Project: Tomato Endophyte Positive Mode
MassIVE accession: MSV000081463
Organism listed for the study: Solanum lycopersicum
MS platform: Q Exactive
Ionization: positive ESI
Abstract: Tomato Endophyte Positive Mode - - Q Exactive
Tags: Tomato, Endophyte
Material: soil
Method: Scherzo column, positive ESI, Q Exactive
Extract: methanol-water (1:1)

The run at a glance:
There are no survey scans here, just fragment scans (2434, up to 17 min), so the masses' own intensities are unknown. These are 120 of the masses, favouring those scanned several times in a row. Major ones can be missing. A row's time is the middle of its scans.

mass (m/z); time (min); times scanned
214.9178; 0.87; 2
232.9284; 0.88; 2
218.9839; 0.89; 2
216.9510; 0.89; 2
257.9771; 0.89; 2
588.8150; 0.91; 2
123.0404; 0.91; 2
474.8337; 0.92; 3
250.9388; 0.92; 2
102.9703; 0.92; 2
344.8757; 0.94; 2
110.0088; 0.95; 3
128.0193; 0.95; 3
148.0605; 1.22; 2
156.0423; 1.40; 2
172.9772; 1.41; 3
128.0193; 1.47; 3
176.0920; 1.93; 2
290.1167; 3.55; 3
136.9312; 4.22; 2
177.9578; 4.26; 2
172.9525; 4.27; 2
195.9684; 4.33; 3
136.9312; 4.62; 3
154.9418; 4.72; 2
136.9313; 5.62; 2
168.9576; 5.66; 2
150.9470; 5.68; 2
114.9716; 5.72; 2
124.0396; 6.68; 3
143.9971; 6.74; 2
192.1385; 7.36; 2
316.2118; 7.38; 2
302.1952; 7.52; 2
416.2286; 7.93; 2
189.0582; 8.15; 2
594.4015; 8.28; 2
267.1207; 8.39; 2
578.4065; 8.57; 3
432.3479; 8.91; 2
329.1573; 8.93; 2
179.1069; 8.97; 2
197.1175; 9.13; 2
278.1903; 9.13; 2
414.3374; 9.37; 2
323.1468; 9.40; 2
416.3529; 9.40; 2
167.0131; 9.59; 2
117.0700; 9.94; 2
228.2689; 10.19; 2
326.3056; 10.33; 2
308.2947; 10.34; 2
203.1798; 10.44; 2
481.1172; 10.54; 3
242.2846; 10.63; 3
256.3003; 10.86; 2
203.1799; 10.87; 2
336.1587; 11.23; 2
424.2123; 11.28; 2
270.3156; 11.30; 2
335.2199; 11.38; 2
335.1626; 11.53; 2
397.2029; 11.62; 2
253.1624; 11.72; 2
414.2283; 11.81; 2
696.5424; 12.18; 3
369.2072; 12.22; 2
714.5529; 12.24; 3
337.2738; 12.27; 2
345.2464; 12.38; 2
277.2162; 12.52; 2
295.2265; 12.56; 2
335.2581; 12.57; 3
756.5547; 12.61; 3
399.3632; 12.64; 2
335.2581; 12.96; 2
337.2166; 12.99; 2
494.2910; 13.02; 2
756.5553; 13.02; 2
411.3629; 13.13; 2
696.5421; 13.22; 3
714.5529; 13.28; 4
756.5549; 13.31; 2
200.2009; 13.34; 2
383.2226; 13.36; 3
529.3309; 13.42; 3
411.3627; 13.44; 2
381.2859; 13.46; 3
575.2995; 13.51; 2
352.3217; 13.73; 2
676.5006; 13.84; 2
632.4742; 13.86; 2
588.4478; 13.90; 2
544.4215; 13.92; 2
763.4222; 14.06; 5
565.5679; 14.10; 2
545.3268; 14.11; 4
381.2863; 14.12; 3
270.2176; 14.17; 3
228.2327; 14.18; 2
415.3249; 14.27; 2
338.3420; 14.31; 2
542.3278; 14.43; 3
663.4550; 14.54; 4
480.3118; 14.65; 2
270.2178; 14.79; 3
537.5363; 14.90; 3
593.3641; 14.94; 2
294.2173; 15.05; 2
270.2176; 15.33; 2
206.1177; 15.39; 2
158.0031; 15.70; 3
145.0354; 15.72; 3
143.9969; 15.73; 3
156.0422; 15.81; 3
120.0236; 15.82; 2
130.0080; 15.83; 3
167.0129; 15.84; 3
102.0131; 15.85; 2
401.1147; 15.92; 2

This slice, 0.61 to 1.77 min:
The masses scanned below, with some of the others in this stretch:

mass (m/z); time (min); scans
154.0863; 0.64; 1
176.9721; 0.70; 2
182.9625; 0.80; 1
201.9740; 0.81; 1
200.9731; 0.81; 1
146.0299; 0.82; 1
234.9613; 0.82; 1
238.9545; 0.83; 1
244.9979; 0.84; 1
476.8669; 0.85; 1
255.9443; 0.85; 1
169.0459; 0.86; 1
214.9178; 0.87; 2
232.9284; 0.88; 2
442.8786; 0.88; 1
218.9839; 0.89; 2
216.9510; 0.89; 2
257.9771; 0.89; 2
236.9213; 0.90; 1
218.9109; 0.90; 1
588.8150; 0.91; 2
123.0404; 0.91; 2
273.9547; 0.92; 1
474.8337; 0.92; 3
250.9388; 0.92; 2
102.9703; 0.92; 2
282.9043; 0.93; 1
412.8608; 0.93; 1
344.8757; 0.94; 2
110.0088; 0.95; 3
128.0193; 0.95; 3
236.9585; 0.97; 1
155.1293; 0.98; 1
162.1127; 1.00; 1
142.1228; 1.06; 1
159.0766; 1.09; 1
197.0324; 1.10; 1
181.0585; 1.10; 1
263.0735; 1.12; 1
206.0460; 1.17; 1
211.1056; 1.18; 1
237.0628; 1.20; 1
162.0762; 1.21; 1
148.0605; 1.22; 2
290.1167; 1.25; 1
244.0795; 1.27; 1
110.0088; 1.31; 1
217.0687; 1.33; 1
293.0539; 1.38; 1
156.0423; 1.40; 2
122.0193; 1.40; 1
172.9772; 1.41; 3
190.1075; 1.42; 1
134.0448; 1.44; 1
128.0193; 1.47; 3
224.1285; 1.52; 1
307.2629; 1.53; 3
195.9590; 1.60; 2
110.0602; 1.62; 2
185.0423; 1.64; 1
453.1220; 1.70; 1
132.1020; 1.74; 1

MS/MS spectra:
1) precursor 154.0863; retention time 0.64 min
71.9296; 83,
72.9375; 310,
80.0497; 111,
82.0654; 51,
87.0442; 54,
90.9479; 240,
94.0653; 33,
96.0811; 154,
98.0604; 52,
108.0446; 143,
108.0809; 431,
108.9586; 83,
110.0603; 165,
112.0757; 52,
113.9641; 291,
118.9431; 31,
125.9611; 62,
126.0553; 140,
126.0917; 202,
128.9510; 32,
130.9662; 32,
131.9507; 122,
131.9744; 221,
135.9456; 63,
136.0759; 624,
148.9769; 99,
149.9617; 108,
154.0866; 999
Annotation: The ion is C8H12NO2+. A better scan would help confirm this.
Fragment ions: 154.0866: C8H12NO2+ precursor | 136.0759: C8H10NO+ (loss of H2O) | 126.0917: C7H12NO+ (loss of CO) | 126.0553: C6H8NO2+ (loss of C2H4) | 112.0757: C6H10NO+ (loss of C2H2O) | 110.0603: C6H8NO+ (loss of C2H4O) | 108.0809: C7H10N+ (loss of CH2O2) | 108.0446: C6H6NO+ (loss of C2H6O) | 98.0604: C5H8NO+ (loss of C3H4O) | 96.0811: C6H10N+ (loss of C2H2O2) | 94.0653: C6H8N+ (loss of C2H4O2) | 87.0442: C4H7O2+ (loss of C4H5N) | 82.0654: C5H8N+ (loss of C3H4O2) | 80.0497: C5H6N+ (loss of C3H6O2)

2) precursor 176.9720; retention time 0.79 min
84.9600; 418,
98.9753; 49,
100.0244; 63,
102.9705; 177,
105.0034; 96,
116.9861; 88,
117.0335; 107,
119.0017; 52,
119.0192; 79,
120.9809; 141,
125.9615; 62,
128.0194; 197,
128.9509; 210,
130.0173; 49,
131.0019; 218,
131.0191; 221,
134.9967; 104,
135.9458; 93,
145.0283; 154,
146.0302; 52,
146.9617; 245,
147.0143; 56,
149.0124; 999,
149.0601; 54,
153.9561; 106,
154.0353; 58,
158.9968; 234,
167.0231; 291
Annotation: Likely iron adduct ion: FeC4H6N2ONa+. A better scan would help confirm this.

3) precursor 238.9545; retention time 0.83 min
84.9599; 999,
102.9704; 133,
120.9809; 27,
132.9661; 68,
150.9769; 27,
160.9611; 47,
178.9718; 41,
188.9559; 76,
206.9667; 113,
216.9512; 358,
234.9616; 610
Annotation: Reads as inorganic or metal-containing ion.

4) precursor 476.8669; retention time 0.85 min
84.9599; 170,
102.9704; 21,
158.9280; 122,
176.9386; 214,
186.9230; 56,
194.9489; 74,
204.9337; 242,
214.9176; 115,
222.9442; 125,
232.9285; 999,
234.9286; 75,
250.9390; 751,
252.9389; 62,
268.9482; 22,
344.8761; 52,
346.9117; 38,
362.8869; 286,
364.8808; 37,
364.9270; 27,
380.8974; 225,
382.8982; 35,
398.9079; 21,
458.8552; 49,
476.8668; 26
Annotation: Reads as inorganic or metal-containing ion.

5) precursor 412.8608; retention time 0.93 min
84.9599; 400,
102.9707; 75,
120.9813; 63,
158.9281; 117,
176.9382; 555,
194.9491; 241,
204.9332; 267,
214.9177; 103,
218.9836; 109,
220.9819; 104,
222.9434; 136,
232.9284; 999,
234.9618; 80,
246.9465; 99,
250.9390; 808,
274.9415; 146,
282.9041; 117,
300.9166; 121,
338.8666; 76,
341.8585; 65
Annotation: Reads as inorganic or metal-containing ion.

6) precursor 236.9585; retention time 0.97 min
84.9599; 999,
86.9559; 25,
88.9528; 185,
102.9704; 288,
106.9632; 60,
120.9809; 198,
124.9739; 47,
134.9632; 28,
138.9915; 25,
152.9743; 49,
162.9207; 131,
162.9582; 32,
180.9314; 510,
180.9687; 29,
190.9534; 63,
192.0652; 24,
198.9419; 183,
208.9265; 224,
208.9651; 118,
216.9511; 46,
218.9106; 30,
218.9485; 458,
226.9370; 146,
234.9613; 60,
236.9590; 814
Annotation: Reads as inorganic or metal-containing ion.

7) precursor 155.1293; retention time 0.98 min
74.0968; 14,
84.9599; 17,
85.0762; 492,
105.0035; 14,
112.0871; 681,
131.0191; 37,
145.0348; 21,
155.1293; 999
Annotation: C7H15N4+; most likely C7H14N4 as [M+H]+. No structure assigned.
Fragment ions: 155.1293: C7H15N4+ precursor | 112.0871: C5H10N3+ (loss of C2H5N) | 85.0762: C4H9N2+ (loss of C3H6N2)
Candidates, with the chance of each: 1,3,6,8-tetrazatricyclo[4.3.1.13,8]undecane, C1CN2CN3CN1CN(C2)C3 as [M+H]+ 0.39 | 2-methyl-1,3,5,7-tetrazatricyclo[3.3.1.13,7]decane, CC1N2CN3CN(C2)CN1C3 as [M+H]+ 0.08 | 1-methyl-3,5,7-triaza-1-azoniatricyclo[3.3.1.13,7]decane, C[N+]12CN3CN(CN(C3)C1)C2 as [M]+ 0.05 | none of these 0.48

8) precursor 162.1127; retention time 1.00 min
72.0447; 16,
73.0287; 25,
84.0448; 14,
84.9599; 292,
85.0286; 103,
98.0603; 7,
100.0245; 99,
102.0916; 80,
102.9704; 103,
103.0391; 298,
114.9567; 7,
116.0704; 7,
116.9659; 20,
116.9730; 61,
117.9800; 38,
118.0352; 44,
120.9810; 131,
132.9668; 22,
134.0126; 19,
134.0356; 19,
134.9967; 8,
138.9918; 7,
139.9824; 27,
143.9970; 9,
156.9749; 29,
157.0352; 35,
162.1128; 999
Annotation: The ion is C7H16NO3+.

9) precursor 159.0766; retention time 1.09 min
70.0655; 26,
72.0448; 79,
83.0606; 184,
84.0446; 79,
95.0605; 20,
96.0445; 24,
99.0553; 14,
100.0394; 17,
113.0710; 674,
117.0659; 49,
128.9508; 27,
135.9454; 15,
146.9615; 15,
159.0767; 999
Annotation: [M+H]+ of 5-hydroxyectoine (C6H10N2O3); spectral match. CC1=NC(C(=O)O)C(O)CN1 No standard was run, so an isomer is possible. Compound class: Organic acids and derivatives > Carboxylic acids and derivatives.
Fragment ions: 159.0767: C6H11N2O3+ precursor | 117.0659: C4H9N2O2+ (loss of C2H2O) | 113.0710: C5H9N2O+ (loss of CH2O2) | 100.0394: C4H6NO2+ (loss of C2H5NO) | 99.0553: C4H7N2O+ (loss of C2H4O2) | 96.0445: C5H6NO+ (loss of CH5NO2) | 95.0605: C5H7N2+ (loss of CH2O2 + H2O) | 84.0446: C4H6NO+ (loss of C2H5NO2) | 83.0606: C4H7N2+ (loss of C2H4O3) | 72.0448: C3H6NO+ (loss of C3H5NO2)

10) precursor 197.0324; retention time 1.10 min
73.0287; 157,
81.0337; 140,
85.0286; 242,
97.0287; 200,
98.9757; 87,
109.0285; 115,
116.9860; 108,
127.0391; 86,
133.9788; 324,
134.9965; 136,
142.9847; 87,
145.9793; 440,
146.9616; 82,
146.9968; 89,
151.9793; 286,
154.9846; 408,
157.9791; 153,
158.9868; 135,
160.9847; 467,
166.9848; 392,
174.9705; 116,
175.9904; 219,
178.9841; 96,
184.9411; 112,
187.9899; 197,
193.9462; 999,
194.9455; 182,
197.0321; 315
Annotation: Appears at about the same time as scan 9, and together they fit one molecule, C6H10N2O3, as [M+H]+ there and [M+K]+ here. So this ion is probably C6H10KN2O3+.

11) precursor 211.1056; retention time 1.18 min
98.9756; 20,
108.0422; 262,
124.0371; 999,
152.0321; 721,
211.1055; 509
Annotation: C8H16N2NaO3+; most likely C8H16N2O3 as [M+Na]+. No structure assigned. Likely class: Carboxylic acids and derivatives.
Fragment ions: 211.1055: C8H16N2NaO3+ precursor | 152.0321: C5H7NNaO3+ (loss of C3H9N) | 124.0371: C4H7NNaO2+ (loss of C4H9NO) | 108.0422: C4H7NNaO+
Candidates for C8H16N2O3 [M+Na]+, with the chance of each: DIBOA tetrahexose, C[N+](C)(C)C(CCC(N)=O)C(=O)[O-] 0.25 | none of these 0.75

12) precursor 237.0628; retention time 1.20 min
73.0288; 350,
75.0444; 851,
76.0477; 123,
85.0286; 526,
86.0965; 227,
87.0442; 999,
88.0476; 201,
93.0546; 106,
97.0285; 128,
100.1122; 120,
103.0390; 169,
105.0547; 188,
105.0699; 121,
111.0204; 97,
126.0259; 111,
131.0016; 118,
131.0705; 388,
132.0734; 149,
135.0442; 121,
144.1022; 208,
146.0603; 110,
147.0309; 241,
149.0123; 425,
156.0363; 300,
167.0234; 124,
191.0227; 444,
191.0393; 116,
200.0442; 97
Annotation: Fragments with one fitting formula: 105.0699 C8H9+, 105.0547 C4H9O3+, 103.0390 C4H7O3+, 100.1122 C6H14N+, 93.0546 C3H9O3+, 87.0442 C4H7O2+, 86.0965 C5H12N+, 85.0286 C4H5O2+, 75.0444 C3H7O2+, 73.0288 C3H5O2+. Commonly read as 86.0965 (leucine or isoleucine immonium), though other structures fit.

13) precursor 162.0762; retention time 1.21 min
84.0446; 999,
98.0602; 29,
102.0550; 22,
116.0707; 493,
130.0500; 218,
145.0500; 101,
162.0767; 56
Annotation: [M+H]+ of Glutamic acid gamma methyl ester (C6H11NO4); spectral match. COC(=O)CCC(N)C(=O)O A positional isomer or stereoisomer could give the same spectrum.
Fragment ions: 162.0767: C6H12NO4+ precursor | 145.0500: C6H9O4+ (loss of NH3) | 130.0500: C5H8NO3+ (loss of CH4O) | 116.0707: C5H10NO2+ (loss of CH2O2) | 102.0550: C4H8NO2+ (piece *CCC(N)C(=O)O) | 98.0602: C5H8NO+ (loss of CH2O2 + H2O) | 84.0446: C4H6NO+ (loss of C2H6O3)

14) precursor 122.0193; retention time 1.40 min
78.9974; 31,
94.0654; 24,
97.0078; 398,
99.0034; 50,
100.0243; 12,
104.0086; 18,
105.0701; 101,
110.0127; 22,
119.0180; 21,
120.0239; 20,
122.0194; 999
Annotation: No annotation.

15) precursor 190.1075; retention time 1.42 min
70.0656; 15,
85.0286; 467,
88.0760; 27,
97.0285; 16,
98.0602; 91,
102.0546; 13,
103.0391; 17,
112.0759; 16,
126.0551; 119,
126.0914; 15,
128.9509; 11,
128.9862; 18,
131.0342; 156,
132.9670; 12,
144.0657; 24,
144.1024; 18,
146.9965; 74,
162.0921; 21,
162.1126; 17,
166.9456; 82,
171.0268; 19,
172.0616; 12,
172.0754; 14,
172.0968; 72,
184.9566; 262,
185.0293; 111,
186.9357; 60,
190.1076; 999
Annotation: The ion is C8H16NO4+.
Fragment ions: 190.1076: C8H16NO4+ precursor | 172.0968: C8H14NO3+ (loss of H2O) | 144.0657: C6H10NO3+ (loss of C2H6O) | 131.0342: C5H7O4+ (loss of C3H9N) | 126.0551: C6H8NO2+ | 98.0602: C5H8NO+ (loss of C3H8O3) | 88.0760: C4H10NO+ | 85.0286: C4H5O2+

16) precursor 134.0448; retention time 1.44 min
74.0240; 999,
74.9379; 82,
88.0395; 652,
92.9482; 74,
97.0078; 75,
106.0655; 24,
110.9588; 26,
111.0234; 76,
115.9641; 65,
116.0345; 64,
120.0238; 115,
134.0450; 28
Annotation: Tentatively Aspartic acid, NC(CC(=O)O)C(=O)O (C4H7NO4, [M+H]+). Likely class: Carboxylic acids and derivatives. A better scan would help confirm this.
Fragment ions: 134.0450: C4H8NO4+ precursor | 116.0345: C4H6NO3+ (loss of H2O) | 88.0395: C3H6NO2+ (loss of CH2O2) | 74.0240: C2H4NO2+ (loss of C2H4O2)
Candidates for C4H7NO4 [M+H]+, with the chance of each: Aspartic acid, NC(CC(=O)O)C(=O)O 0.50 | none of these 0.50

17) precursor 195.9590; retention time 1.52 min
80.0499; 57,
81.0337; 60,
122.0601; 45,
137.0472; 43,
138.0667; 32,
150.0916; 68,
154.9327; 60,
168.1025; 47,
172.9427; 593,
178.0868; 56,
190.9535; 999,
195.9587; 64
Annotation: Reads as inorganic or metal-containing ion.

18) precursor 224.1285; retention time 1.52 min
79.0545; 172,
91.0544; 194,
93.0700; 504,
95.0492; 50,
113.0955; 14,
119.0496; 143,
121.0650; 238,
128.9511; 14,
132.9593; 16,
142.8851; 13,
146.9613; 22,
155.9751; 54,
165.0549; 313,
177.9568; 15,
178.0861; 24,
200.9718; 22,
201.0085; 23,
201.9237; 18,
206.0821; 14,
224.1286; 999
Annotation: The ion is C12H18NO3+.
Fragment ions: 224.1286: C12H18NO3+ precursor | 178.0861: C10H12NO2+ (loss of C2H6O) | 165.0549: C9H9O3+ (loss of C3H9N) | 121.0650: C8H9O+ | 119.0496: C8H7O+ | 95.0492: C6H7O+ | 93.0700: C7H9+ | 91.0544: C7H7+ | 79.0545: C6H7+
Candidates for C12H18NO3 [M]+, with the chance of each: tyrosine betaine, C[N+](C)(C)C(Cc1ccc(O)cc1)C(=O)O 0.10 | C[N+](C)(C)CC(OC(=O)O)c1ccccc1 (in silico) 0.05 | none of these 0.85

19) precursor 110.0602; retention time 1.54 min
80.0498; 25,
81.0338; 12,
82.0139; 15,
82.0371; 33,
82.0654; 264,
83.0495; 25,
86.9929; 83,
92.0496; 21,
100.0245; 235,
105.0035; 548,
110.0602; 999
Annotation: The ion is C6H8NO+.

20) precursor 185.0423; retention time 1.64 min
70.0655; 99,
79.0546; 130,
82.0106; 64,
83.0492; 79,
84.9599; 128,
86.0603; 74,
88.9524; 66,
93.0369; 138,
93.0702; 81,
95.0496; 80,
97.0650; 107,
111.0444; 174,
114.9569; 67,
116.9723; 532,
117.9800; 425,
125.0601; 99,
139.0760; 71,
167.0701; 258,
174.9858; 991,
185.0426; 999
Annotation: Best ion formula, uncertain: C6H10NaO5+. A better scan would help confirm this.

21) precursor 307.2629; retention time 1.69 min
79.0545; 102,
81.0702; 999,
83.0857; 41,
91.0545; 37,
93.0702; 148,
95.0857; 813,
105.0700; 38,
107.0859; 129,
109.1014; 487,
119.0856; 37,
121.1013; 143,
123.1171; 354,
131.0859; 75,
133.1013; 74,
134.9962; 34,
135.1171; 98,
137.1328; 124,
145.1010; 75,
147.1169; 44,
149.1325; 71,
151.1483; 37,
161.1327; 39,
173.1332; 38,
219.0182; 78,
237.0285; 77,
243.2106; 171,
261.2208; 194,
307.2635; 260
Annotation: C20H35O2+; most likely C20H34O2 as [M+H]+. No structure assigned. Likely class: Fatty Acyls.
Fragment ions: 307.2635: C20H35O2+ precursor | 261.2208: C18H29O+ (loss of C2H6O) | 243.2106: C18H27+ | 149.1325: C11H17+ | 147.1169: C11H15+ | 145.1010: C11H13+ | 137.1328: C10H17+ | 135.1171: C10H15+ | 133.1013: C10H13+ | 131.0859: C10H11+ | 123.1171: C9H15+ | 121.1013: C9H13+ | 109.1014: C8H13+ | 107.0859: C8H11+ | 95.0857: C7H11+ | 93.0702: C7H9+ | 83.0857: C6H11+ | 81.0702: C6H9+ | 79.0545: C6H7+

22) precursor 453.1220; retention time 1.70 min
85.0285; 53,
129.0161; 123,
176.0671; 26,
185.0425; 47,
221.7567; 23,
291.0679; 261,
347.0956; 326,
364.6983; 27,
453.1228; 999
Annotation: C15H26NaO14+; most likely C15H26O14 as [M+Na]+. No structure assigned.
Fragment ions: 453.1228: C15H26NaO14+ precursor | 347.0956: C12H20NaO10+ | 291.0679: C9H16NaO9+ | 185.0425: C6H10NaO5+ | 129.0161: C3H6NaO4+ | 85.0285: C4H5O2+
Candidates for C15H26O14 [M+Na]+, with the chance of each: A-Mannopyranosyl-(1->2)-a-glucopyran, O=C(O)C(CO)OC1OC(CO)C(O)C(O)C1OC1OC(CO)C(O)C(O)C1O 0.07 | 2-O-[alpha-glucosyl-(1->6)-glucosyl]-glyceric acid, O=C(O)C(CO)OC1OC(COC2OC(CO)C(O)C(O)C2O)C(O)C(O)C1O 0.05 | none of these 0.88

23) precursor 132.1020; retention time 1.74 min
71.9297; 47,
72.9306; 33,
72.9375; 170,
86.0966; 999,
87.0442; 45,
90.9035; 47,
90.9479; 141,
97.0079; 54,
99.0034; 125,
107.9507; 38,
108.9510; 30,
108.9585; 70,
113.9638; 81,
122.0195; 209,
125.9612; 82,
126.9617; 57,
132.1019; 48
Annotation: C6H14NO2+; most likely C6H13NO2 as [M+H]+. No structure assigned. Likely class: Carboxylic acids and derivatives.
Fragment ions: 132.1019: C6H14NO2+ precursor | 87.0442: C4H7O2+ (loss of C2H7N) | 86.0966: C5H12N+ (loss of CH2O2)
Candidates for C6H13NO2 [M+H]+, with the chance of each: Leucine, CC(C)CC(N)C(=O)O 0.21 | Isoleucine, CCC(C)C(N)C(=O)O 0.12 | Norleucine, CCCCC(N)C(=O)O 0.05 | none of these 0.62

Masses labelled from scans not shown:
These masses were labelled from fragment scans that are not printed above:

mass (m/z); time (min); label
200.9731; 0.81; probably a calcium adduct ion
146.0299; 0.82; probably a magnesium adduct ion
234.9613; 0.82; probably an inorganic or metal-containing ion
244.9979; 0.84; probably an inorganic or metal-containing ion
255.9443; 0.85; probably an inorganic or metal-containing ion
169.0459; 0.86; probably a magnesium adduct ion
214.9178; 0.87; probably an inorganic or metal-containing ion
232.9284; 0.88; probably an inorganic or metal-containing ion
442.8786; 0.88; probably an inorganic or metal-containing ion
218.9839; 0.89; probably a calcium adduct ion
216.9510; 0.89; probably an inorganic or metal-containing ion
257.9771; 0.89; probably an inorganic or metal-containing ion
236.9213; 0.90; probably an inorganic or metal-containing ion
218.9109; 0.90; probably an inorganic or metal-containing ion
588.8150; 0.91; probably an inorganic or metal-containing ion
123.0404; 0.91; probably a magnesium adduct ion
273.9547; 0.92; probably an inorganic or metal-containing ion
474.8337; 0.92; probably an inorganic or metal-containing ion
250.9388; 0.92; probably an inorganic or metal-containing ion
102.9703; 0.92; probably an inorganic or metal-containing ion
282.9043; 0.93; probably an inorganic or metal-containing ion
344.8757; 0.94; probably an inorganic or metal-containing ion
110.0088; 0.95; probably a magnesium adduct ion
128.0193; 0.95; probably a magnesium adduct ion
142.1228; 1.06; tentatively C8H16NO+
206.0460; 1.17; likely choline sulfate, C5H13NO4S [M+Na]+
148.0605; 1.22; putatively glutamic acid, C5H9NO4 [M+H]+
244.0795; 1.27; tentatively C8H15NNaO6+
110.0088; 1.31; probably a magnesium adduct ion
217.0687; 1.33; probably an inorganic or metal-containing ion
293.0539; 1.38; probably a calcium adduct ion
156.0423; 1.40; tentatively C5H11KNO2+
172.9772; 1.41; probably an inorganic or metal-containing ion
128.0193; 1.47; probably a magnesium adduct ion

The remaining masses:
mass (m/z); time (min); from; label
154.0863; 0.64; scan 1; probably C8H12NO2+
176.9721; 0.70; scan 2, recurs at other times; probably an iron adduct ion (perhaps background, or a peak's tail)
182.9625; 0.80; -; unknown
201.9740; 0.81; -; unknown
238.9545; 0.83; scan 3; probably an inorganic or metal-containing ion
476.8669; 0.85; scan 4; probably an inorganic or metal-containing ion
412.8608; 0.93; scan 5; probably an inorganic or metal-containing ion
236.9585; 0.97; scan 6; probably an inorganic or metal-containing ion
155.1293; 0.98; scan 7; probably C7H14N4 [M+H]+
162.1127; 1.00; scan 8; probably C7H16NO3+
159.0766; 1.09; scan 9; putatively 5-hydroxyectoine, C6H10N2O3 [M+H]+
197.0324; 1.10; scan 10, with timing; probably [M+K]+ of the molecule that gives 159.0766 (putatively 5-hydroxyectoine)
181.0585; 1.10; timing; probably [M+Na]+ of the molecule that gives 159.0766 (putatively 5-hydroxyectoine)
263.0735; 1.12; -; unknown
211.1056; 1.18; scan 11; probably C8H16N2O3 [M+Na]+
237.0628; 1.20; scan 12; unknown
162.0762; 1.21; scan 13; putatively Glutamic acid gamma methyl ester, C6H11NO4 [M+H]+
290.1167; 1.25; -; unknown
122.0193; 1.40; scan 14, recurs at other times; unknown (perhaps background, or a peak's tail)
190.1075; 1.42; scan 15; C8H16NO4+
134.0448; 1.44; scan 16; tentatively Aspartic acid, C4H7NO4 [M+H]+
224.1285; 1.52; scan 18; C12H18NO3+
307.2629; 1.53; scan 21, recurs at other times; probably C20H34O2 [M+H]+ (perhaps background, or a peak's tail)
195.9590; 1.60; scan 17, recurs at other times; probably an inorganic or metal-containing ion (perhaps background, or a peak's tail)
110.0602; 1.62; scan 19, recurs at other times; probably C6H8NO+ (perhaps background, or a peak's tail)
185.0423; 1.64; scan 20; tentatively C6H10NaO5+
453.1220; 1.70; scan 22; probably C15H26O14 [M+Na]+
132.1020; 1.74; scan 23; probably C6H13NO2 [M+H]+

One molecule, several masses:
- At 1.09 min, 3 masses probably come from one molecule, putatively 5-hydroxyectoine (C6H10N2O3): 159.0766 [M+H]+, 181.0585 [M+Na]+ and 197.0324 [M+K]+.